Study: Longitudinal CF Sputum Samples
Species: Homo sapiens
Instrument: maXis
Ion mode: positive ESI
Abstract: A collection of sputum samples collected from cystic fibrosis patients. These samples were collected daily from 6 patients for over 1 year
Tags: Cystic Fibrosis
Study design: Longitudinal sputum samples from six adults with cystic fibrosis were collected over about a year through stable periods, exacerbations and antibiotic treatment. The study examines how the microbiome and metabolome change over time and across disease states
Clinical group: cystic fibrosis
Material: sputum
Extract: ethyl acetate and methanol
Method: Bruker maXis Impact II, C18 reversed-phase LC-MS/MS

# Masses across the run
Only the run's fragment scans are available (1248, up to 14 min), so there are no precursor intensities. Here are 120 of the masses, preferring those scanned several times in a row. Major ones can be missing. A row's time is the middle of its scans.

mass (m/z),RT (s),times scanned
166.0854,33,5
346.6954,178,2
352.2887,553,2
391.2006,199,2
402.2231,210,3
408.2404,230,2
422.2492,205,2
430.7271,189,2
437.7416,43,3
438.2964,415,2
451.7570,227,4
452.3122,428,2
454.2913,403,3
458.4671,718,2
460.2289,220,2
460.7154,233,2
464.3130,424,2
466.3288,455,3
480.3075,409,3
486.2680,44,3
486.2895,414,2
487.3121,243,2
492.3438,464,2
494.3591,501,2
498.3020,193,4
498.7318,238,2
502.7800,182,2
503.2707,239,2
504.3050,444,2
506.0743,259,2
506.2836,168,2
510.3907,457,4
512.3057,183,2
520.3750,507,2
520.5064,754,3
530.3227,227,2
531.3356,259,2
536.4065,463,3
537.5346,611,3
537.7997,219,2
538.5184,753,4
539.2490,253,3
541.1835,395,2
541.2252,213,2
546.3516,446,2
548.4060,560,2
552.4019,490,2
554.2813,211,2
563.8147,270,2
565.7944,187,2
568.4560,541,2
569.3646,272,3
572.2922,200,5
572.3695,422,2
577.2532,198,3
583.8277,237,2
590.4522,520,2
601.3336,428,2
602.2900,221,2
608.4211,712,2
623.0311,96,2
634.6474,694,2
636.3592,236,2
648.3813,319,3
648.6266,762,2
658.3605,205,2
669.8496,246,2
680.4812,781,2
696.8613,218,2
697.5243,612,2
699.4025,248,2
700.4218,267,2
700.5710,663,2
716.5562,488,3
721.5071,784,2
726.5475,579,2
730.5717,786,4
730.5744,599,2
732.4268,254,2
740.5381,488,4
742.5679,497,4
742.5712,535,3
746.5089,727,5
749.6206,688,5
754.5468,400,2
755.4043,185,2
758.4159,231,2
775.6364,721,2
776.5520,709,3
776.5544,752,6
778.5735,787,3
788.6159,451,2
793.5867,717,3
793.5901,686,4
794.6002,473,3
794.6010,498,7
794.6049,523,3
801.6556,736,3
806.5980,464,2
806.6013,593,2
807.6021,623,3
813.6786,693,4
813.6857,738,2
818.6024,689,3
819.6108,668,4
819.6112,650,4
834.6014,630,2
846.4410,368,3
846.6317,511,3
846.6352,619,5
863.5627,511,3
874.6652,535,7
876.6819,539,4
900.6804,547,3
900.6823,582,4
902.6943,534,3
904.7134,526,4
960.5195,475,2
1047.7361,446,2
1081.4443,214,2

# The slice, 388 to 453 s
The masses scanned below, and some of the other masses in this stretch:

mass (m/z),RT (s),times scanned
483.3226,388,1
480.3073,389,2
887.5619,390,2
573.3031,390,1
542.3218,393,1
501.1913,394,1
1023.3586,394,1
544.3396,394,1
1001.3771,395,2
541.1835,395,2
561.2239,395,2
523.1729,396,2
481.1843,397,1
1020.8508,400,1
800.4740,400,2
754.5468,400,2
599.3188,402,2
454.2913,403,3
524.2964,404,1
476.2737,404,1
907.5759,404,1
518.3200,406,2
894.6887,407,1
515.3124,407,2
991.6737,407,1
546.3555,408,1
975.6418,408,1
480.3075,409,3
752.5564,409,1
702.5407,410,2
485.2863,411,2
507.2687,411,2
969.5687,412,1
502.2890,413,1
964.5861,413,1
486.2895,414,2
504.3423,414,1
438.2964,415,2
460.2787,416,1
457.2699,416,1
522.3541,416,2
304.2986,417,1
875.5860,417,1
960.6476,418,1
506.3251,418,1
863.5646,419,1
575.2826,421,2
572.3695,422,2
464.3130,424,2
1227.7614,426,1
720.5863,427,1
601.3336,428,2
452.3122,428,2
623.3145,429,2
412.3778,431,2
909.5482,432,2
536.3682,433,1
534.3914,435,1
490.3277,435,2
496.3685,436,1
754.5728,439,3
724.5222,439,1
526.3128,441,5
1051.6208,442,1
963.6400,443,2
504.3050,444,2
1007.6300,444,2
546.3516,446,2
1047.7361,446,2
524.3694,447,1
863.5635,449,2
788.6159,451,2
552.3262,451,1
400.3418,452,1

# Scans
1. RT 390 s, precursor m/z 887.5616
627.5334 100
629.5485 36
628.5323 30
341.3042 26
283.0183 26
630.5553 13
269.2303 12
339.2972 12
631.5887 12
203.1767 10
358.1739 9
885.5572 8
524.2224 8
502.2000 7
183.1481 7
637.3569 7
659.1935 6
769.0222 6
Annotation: Likely formula C47H83O13P ([M+H]+, ion C47H84O13P+).
Peak assignments: 630.5553 C41H74O4+•; 629.5485 C41H73O4+; 627.5334 C41H71O4+; 341.3042 C21H41O3+; 283.0183 C8H12O9P+; 203.1767 C15H23+

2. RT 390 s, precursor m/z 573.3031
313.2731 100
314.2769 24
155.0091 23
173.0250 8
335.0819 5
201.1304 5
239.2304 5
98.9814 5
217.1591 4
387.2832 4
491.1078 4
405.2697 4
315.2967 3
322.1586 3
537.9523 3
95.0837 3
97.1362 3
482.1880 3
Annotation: Tentatively the lipid LPI 16:0 (C25H49O12P, [M+H]+). A better scan would help confirm this.
Peak assignments: 313.2731 C19H37O3+; 155.0091 C3H8O5P+

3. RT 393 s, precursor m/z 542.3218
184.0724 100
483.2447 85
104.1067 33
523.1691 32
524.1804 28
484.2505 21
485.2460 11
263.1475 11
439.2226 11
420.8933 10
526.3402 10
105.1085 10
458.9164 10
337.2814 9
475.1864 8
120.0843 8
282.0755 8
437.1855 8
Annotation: Tentatively the lipid LPC 20:5 (C28H48NO7P, [M+H]+).
Peak assignments: 483.2447 C25H40O7P+ loss of C3H9N; 439.2226 C23H36O6P+; 104.1067 C5H14NO+

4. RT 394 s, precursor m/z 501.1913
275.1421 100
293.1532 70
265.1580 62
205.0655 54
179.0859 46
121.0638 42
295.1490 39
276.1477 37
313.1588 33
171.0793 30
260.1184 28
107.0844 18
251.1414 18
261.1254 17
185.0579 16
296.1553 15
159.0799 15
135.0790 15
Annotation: [M+H]+ of Fluticasone propionate (C25H31F3O5S); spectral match. FC1CC2C3CC(C)C(OC(=O)CC)(C(=O)SCF)C3(C)CC(O)C2(F)C2(C)C=CC(=O)C=C12.
Peak assignments: 185.0579 C12H9O2+; 135.0790 C9H11O+; 121.0638 C8H9O+

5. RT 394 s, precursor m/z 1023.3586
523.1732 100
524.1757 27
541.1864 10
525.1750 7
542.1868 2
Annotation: Appears at about the same time as scan 4, and together they fit one molecule, C25H31F3O5S, as [M+H]+ there and [2M+Na]+ here. The ion is then C50H62F6NaO10S2+.

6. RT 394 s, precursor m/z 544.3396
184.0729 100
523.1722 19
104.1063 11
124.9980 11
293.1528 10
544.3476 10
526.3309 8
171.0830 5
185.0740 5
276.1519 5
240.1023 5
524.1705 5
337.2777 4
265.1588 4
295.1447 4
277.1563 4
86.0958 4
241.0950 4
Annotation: Fragments are those of a lysophosphatidylcholine. Mass fits LPC 20:4, C28H50NO7P, as [M+H]+.
Peak assignments: 293.1528 C20H21O2+; 265.1588 C19H21O+; 124.9980 C2H6O4P+; 104.1063 C5H14NO+

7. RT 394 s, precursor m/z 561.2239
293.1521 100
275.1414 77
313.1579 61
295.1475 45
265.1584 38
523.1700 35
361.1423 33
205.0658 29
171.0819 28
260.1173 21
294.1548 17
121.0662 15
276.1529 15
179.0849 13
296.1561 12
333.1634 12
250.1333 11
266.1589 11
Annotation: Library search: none. Formula: undetermined.

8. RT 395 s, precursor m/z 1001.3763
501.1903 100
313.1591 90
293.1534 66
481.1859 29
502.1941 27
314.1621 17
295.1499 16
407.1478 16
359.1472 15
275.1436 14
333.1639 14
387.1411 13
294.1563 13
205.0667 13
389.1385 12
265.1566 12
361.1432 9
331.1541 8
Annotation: Appears at about the same time as scan 4, and the two masses fit one molecule, C25H31F3O5S, as [M+H]+ there and [2M+H]+ here. The ion is then C50H63F6O10S2+.

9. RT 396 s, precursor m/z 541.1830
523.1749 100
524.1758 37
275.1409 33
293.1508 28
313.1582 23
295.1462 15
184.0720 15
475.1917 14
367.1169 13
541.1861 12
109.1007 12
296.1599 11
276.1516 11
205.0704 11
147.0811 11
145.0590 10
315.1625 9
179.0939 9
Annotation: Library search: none. Formula: undetermined. By mass alone: 145.0590 C5H9N2O3+, 109.1007 C8H13+.

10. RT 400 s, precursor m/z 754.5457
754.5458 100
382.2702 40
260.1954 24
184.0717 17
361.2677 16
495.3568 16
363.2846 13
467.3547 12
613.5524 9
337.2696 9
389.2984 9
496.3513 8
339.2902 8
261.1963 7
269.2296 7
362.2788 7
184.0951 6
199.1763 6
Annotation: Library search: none. Formula: undetermined.

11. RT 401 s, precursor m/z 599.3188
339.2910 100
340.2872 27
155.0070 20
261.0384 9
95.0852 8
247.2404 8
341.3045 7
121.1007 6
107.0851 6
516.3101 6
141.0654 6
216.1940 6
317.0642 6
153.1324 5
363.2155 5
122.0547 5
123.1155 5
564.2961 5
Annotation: Ion formula probably C27H52O12P+.

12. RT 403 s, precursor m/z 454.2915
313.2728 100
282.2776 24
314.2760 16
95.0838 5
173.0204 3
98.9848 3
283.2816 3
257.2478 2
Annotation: [M+H]+ of LPE 16:0, C21H44NO7P (rule-based lipid annotation). Branching and the place of the chain on the backbone are not determined.
Peak assignments: 313.2728 C19H37O3+; 282.2776 C18H36NO+; 95.0838 C7H11+

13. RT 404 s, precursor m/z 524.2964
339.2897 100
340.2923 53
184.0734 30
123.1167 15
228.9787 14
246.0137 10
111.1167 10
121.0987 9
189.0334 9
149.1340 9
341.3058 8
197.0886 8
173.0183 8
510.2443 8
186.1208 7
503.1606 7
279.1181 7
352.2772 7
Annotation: Likely formula C24H46NO9P ([M+H]+, ion C24H47NO9P+). A better scan would help confirm this.
Peak assignments: 339.2897 C21H39O3+; 246.0137 C8H9NO6P+; 123.1167 C9H15+; 111.1167 C8H15+

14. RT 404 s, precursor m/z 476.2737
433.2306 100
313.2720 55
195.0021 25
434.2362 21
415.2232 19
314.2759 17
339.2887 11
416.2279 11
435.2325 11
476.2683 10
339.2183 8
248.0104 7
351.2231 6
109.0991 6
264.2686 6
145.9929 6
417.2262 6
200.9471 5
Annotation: Appears at about the same time as scan 12, and together they fit one molecule, C21H44NO7P, as [M+H]+ there and [M+Na]+ here. Tentatively the lipid LPE 16:0 (C21H44NO7P, [M+Na]+).
Peak assignments: 476.2683 C21H44NNaO7P+ precursor; 433.2306 C19H39NaO7P+ loss of C2H5N; 313.2720 C19H37O3+; 264.2686 C18H34N+; 195.0021 C3H9NaO6P+

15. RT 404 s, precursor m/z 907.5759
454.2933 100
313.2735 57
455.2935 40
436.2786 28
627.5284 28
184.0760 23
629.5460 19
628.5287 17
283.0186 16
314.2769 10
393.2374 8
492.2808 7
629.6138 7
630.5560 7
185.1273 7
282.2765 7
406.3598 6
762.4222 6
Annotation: Elutes with scan 12, and the two masses fit one molecule, C21H44NO7P, as [M+H]+ there and [2M+H]+ here. So this ion is probably C42H89N2O14P2+.
Peak assignments: 762.4222 C34H70NO13P2+; 630.5560 C37H77NO4P+; 629.6138 C38H81N2O4+; 454.2933 C28H40NO4+; 282.2765 C18H36NO+; 185.1273 C9H17N2O2+

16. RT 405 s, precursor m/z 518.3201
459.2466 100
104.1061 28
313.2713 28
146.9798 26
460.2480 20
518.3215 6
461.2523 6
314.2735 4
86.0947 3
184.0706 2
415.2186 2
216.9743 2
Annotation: C24H50NO7P, [M+Na]+: LPC 16:0 or an isomer (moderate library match).
Peak assignments: 518.3215 C24H50NNaO7P+ precursor; 459.2466 C21H41NaO7P+ loss of C3H9N; 415.2186 C19H37NaO6P+; 313.2713 C19H37O3+; 146.9798 C2H5NaO4P+; 104.1061 C5H14NO+; 86.0947 C5H12N+

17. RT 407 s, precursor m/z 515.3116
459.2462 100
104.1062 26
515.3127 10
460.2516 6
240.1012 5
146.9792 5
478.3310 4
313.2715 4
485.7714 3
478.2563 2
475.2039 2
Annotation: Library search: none. Formula: undetermined. Precursor loses C4H8 to 459.2462. By mass alone: 104.1062 C5H14NO+.

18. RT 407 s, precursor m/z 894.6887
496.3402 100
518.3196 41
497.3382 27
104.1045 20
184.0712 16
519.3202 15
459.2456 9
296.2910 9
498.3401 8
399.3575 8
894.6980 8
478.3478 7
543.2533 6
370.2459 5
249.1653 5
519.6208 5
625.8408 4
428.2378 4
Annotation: Tentatively the lipid PC 44:3;O (C52H98NO9P, [M+H-H2O]+).
Peak assignments: 894.6980 C52H97NO8P+ precursor; 518.3196 C26H49NO7P+; 497.3382 C28H50O5P+; 496.3402 C24H51NO7P+; 478.3478 C28H48NO5+; 459.2456 C23H40O7P+; 399.3575 C28H47O+; 296.2910 C19H38NO+

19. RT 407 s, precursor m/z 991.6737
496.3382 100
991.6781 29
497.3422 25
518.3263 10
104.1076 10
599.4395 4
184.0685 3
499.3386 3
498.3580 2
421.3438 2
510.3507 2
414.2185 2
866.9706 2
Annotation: Appears at about the same time as scan 16, and together they fit one molecule, C24H50NO7P, as [M+Na]+ there and [2M+H]+ here. The ion is then C48H101N2O14P2+.

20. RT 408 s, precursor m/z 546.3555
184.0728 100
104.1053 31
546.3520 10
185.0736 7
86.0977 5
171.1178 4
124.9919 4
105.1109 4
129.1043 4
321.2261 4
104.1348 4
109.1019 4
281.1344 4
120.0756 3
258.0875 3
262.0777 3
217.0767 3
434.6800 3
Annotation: Tentatively the lipid LPC 20:3 (C28H52NO7P, [M+H]+).
Peak assignments: 546.3520 C28H53NO7P+ precursor; 104.1053 C5H14NO+

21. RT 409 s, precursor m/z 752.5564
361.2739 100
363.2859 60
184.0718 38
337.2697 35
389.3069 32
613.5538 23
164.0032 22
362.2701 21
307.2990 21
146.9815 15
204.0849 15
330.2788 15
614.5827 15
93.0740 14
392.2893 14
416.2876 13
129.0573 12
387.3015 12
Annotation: Ion formula probably C43H79NO7P+.
Peak assignments: 614.5827 C41H76NO2+; 613.5538 C41H73O3+; 416.2876 C22H43NO4P+; 389.3069 C28H39N+•; 363.2859 C23H39O3+; 337.2697 C21H37O3+; 330.2788 C22H36NO+; 307.2990 C21H39O+; 129.0573 C9H7N+•

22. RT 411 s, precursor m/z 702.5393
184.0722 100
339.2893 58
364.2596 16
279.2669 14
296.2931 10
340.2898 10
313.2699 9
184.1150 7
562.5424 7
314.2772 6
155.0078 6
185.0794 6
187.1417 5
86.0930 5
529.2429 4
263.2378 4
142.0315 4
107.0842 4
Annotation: Ion formula probably C39H77NO7P+.
Peak assignments: 313.2699 C19H37O3+; 296.2931 C19H38NO+; 279.2669 C19H35O+; 185.0794 C9H13O4+

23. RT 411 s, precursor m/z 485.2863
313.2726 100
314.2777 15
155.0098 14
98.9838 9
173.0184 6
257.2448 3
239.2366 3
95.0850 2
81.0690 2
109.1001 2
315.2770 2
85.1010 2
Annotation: LPG 16:0, C22H45O9P, [M+H]+ (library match).
Peak assignments: 313.2726 C19H37O3+; 257.2448 C16H33O2+; 239.2366 C16H31O+; 155.0098 C3H8O5P+; 109.1001 C8H13+

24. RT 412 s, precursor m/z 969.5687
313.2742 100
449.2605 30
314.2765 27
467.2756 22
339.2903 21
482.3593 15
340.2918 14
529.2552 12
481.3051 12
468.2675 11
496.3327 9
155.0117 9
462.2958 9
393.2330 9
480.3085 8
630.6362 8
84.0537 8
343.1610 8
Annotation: Elutes with scan 23, and the two masses fit one molecule, C22H45O9P, as [M+H]+ there and [2M+H]+ here. The ion is then C44H91O18P2+.

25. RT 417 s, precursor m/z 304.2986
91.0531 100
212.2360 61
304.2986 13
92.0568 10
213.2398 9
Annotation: [M]+ of C21H38N: Benzododecinium, CCCCCCCCCCCC[N+](C)(C)Cc1ccccc1, or an isomer much like it.
Peak assignments: 304.2986 C21H38N+ precursor; 212.2360 C14H30N+ loss of C7H8; 91.0531 C7H7+

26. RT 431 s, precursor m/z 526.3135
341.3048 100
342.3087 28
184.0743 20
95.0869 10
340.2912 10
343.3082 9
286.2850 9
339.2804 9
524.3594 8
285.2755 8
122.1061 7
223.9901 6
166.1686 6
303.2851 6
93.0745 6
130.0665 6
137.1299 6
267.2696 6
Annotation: Tentatively the lipid LPS 18:0 (C24H48NO9P, [M+H]+).
Peak assignments: 341.3048 C21H41O3+; 303.2851 C18H39O3+; 285.2755 C18H37O2+

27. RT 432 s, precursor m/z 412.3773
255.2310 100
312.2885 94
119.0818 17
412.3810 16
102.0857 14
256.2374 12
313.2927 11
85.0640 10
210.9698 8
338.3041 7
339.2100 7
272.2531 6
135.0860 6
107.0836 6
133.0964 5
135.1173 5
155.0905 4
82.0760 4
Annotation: Ion formula probably C25H50NO3+. A better scan would help confirm this.
Peak assignments: 338.3041 C21H40NO2+ loss of C4H10O; 312.2885 C19H38NO2+; 255.2310 C16H31O2+; 107.0836 C8H11+; 85.0640 C5H9O+

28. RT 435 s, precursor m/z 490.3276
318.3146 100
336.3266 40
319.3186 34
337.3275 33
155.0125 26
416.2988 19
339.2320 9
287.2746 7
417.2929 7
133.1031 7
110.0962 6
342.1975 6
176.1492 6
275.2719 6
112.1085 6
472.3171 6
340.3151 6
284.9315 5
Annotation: Tentatively the lipid LPE O-20:3 (C25H48NO6P, [M+H]+). A better scan would help confirm this.
Peak assignments: 472.3171 C25H47NO5P+ loss of H2O; 339.2320 C23H31O2+; 318.3146 C22H40N+; 275.2719 C20H35+; 110.0962 C7H12N+

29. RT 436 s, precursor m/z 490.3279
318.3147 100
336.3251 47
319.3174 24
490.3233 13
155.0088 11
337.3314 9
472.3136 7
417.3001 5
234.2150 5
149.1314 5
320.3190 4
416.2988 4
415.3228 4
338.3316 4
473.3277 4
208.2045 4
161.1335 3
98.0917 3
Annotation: Likely formula C25H48NO6P ([M+H]+, ion C25H49NO6P+).
Structure candidates for C25H48NO6P [M+H]+, most likely first: CCC=CCC=CCC=CCCCCCCCCCCNCCOP(=O)(O)OCC(O)CO (in silico) (0.06); CCCCCCCCC=CCCCCCCCCC#COCC(O)COP(=O)(O)OCCN (0.04); other (0.90)
Peak assignments: 490.3233 C25H49NO6P+ precursor; 472.3136 C25H47NO5P+ loss of H2O; 336.3251 C22H42NO+; 318.3147 C22H40N+; 155.0088 C3H8O5P+; 149.1314 C11H17+

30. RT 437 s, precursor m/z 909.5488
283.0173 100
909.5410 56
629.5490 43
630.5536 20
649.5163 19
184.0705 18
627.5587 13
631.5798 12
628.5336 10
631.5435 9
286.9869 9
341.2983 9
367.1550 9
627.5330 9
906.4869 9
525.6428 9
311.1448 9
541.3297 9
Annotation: Tentatively the lipid PI 38:4 (C47H83O13P, [M+Na]+). A better scan would help confirm this.
Peak assignments: 909.5410 C47H83NaO13P+ precursor; 629.5490 C41H73O4+; 627.5330 C41H71O4+; 283.0173 C6H13NaO9P+

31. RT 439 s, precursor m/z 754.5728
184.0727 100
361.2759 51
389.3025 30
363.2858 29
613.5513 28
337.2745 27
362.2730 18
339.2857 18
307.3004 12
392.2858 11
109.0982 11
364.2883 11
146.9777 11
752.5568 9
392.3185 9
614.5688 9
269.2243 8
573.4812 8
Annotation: Ion formula probably C43H81NO7P+. Class: Glycerophospholipids.
Peak assignments: 613.5513 C41H73O3+; 573.4812 C37H65O4+; 389.3025 C25H41O3+; 363.2858 C23H39O3+; 361.2759 C26H35N+•; 339.2857 C21H39O3+; 337.2745 C24H35N+•; 269.2243 C20H29+

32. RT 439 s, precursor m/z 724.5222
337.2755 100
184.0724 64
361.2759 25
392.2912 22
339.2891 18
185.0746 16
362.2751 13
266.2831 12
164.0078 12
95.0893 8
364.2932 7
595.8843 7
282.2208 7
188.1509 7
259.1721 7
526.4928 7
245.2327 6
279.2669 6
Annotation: Ion formula C39H76NNaO7P+; adduct and structure open. This ion alone may not settle the call.
Peak assignments: 361.2759 C26H35N+•; 339.2891 C21H39O3+; 337.2755 C24H35N+•; 282.2208 C20H28N+; 279.2669 C19H35O+; 266.2831 C18H36N+; 164.0078 C2H8NNaO4P+

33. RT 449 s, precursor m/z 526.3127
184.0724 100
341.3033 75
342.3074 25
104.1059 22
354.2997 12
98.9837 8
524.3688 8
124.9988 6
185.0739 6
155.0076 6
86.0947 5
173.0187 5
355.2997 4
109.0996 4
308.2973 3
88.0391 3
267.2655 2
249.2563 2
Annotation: Tentatively the lipid LPS 18:0 (C24H48NO9P, [M+H]+).
Peak assignments: 354.2997 C21H40NO3+; 341.3033 C21H41O3+; 173.0187 C3H10O6P+; 124.9988 C2H6O4P+; 104.1059 C5H14NO+; 98.9837 H4O4P+; 86.0947 C5H12N+

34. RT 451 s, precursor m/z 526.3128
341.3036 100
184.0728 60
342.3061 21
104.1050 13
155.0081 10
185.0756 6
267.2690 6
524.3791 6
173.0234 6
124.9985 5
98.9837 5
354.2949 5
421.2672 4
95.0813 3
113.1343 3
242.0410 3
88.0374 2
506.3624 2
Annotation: Tentatively the lipid LPS 18:0 (C24H48NO9P, [M+H]+).
Peak assignments: 421.2672 C21H42O6P+; 341.3036 C21H41O3+; 124.9985 C2H6O4P+; 98.9837 H4O4P+

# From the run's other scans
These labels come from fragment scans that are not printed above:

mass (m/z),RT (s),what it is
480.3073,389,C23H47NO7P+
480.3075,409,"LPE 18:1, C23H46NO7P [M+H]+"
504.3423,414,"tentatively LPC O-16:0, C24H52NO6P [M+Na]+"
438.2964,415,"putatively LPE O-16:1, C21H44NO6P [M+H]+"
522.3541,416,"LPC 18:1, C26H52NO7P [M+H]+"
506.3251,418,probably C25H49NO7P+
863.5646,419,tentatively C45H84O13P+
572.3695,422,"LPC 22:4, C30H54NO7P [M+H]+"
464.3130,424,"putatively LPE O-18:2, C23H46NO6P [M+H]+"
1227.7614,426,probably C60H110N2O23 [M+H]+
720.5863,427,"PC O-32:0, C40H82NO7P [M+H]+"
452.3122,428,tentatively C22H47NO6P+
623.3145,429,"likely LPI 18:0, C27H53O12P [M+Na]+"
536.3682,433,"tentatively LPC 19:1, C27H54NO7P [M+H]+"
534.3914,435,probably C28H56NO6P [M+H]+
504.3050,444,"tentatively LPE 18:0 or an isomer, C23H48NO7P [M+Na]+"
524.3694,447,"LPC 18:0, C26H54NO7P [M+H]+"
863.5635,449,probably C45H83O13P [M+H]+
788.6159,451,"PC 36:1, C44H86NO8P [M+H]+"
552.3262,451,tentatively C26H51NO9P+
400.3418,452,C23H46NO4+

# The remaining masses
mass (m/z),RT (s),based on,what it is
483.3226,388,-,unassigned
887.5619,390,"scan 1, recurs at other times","probably C47H83O13P [M+H]+ (perhaps background, or a peak's tail)"
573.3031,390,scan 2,"tentatively LPI 16:0, C25H49O12P [M+H]+"
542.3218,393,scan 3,"tentatively LPC 20:5, C28H48NO7P [M+H]+"
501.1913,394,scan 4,"putatively Fluticasone propionate, C25H31F3O5S [M+H]+"
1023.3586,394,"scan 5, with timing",probably [2M+Na]+ of the molecule that gives 501.1913 (putatively Fluticasone propionate)
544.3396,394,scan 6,"LPC 20:4, C28H50NO7P [M+H]+"
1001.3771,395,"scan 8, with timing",probably [2M+H]+ of the molecule that gives 501.1913 (putatively Fluticasone propionate)
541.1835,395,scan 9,unassigned
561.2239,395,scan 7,unassigned
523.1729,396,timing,probably [M+Na]+ of the molecule that gives 501.1913 (putatively Fluticasone propionate)
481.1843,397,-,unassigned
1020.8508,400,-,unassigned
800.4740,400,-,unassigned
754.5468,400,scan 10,unassigned
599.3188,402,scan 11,tentatively C27H52O12P+
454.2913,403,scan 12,"LPE 16:0, C21H44NO7P [M+H]+"
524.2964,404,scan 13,probably C24H46NO9P [M+H]+
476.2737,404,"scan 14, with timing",probably [M+Na]+ of the molecule that gives 454.2913 (LPE 16:0)
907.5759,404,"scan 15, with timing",probably [2M+H]+ of the molecule that gives 454.2913 (LPE 16:0)
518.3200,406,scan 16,"tentatively LPC 16:0 or an isomer, C24H50NO7P [M+Na]+"
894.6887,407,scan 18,"tentatively PC 44:3;O, C52H98NO9P [M+H-H2O]+"
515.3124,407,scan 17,unassigned
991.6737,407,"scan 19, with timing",probably [2M+H]+ of the molecule that gives 518.3200 (tentatively LPC 16:0 or an isomer)
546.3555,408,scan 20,"tentatively LPC 20:3, C28H52NO7P [M+H]+"
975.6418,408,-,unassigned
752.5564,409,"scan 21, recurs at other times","tentatively C43H79NO7P+ (perhaps background, or a peak's tail)"
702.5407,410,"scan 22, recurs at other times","tentatively C39H77NO7P+ (perhaps background, or a peak's tail)"
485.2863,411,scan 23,"putatively LPG 16:0, C22H45O9P [M+H]+"
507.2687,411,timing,probably [M+Na]+ of the molecule that gives 485.2863 (putatively LPG 16:0)
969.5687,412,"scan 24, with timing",probably [2M+H]+ of the molecule that gives 485.2863 (putatively LPG 16:0)
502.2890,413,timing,probably [M+Na]+ of the molecule that gives 480.3075 (LPE 18:1)
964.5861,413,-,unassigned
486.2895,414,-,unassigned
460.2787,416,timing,probably [M+Na]+ of the molecule that gives 438.2964 (putatively LPE O-16:1)
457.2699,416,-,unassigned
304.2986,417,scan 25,"Benzododecinium or an isomer, C21H38N [M]+, usually a lab contaminant"
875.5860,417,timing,probably [2M+H]+ of the molecule that gives 438.2964 (putatively LPE O-16:1)
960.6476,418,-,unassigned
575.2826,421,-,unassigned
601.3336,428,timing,probably [M+H]+ of the molecule that gives 623.3145 (likely LPI 18:0)
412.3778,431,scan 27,tentatively C25H50NO3+
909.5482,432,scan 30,"tentatively PI 38:4, C47H83O13P [M+Na]+"
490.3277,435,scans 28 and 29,"tentatively LPE O-20:3, C25H48NO6P [M+H]+"
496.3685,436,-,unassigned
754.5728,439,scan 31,tentatively C43H81NO7P+
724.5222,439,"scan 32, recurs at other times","probably C39H76NNaO7P+ (perhaps background, or a peak's tail)"
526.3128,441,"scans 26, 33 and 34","tentatively LPS 18:0, C24H48NO9P [M+H]+"
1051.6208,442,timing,probably [2M+H]+ of the molecule that gives 526.3128 (tentatively LPS 18:0)
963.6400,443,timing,probably [2M+H]+ of the molecule that gives 504.3050 (tentatively LPE 18:0 or an isomer)
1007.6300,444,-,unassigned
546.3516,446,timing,probably [M+Na]+ of the molecule that gives 524.3694 (LPC 18:0)
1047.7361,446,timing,probably [2M+H]+ of the molecule that gives 524.3694 (LPC 18:0)

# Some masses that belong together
- At 394 s, 4 masses probably come from one molecule, putatively Fluticasone propionate (C25H31F3O5S): 501.1913 [M+H]+, 523.1729 [M+Na]+, 1001.3771 [2M+H]+ and 1023.3586 [2M+Na]+.
- At 403 s, 3 masses probably come from one molecule, LPE 16:0 (C21H44NO7P): 454.2913 [M+H]+, 476.2737 [M+Na]+ and 907.5759 [2M+H]+.
- At 406 s, 2 masses probably come from one molecule, tentatively LPC 16:0 or an isomer (C24H50NO7P): 518.3200 [M+Na]+ and 991.6737 [2M+H]+.
- At 409 s, 2 masses probably come from one molecule, LPE 18:1 (C23H46NO7P): 480.3075 [M+H]+ and 502.2890 [M+Na]+.
- At 411 s, 3 masses probably come from one molecule, putatively LPG 16:0 (C22H45O9P): 485.2863 [M+H]+, 507.2687 [M+Na]+ and 969.5687 [2M+H]+.
- At 415 s, 3 masses probably come from one molecule, putatively LPE O-16:1 (C21H44NO6P): 438.2964 [M+H]+, 460.2787 [M+Na]+ and 875.5860 [2M+H]+.
- At 429 s, 2 masses probably come from one molecule, likely LPI 18:0 (C27H53O12P): 623.3145 [M+Na]+ and 601.3336 [M+H]+.
- At 441 s, 2 masses probably come from one molecule, tentatively LPS 18:0 (C24H48NO9P): 526.3128 [M+H]+ and 1051.6208 [2M+H]+.
- At 444 s, 2 masses probably come from one molecule, tentatively LPE 18:0 or an isomer (C23H48NO7P): 504.3050 [M+Na]+ and 963.6400 [2M+H]+.
- At 447 s, 3 masses probably come from one molecule, LPC 18:0 (C26H54NO7P): 524.3694 [M+H]+, 546.3516 [M+Na]+ and 1047.7361 [2M+H]+.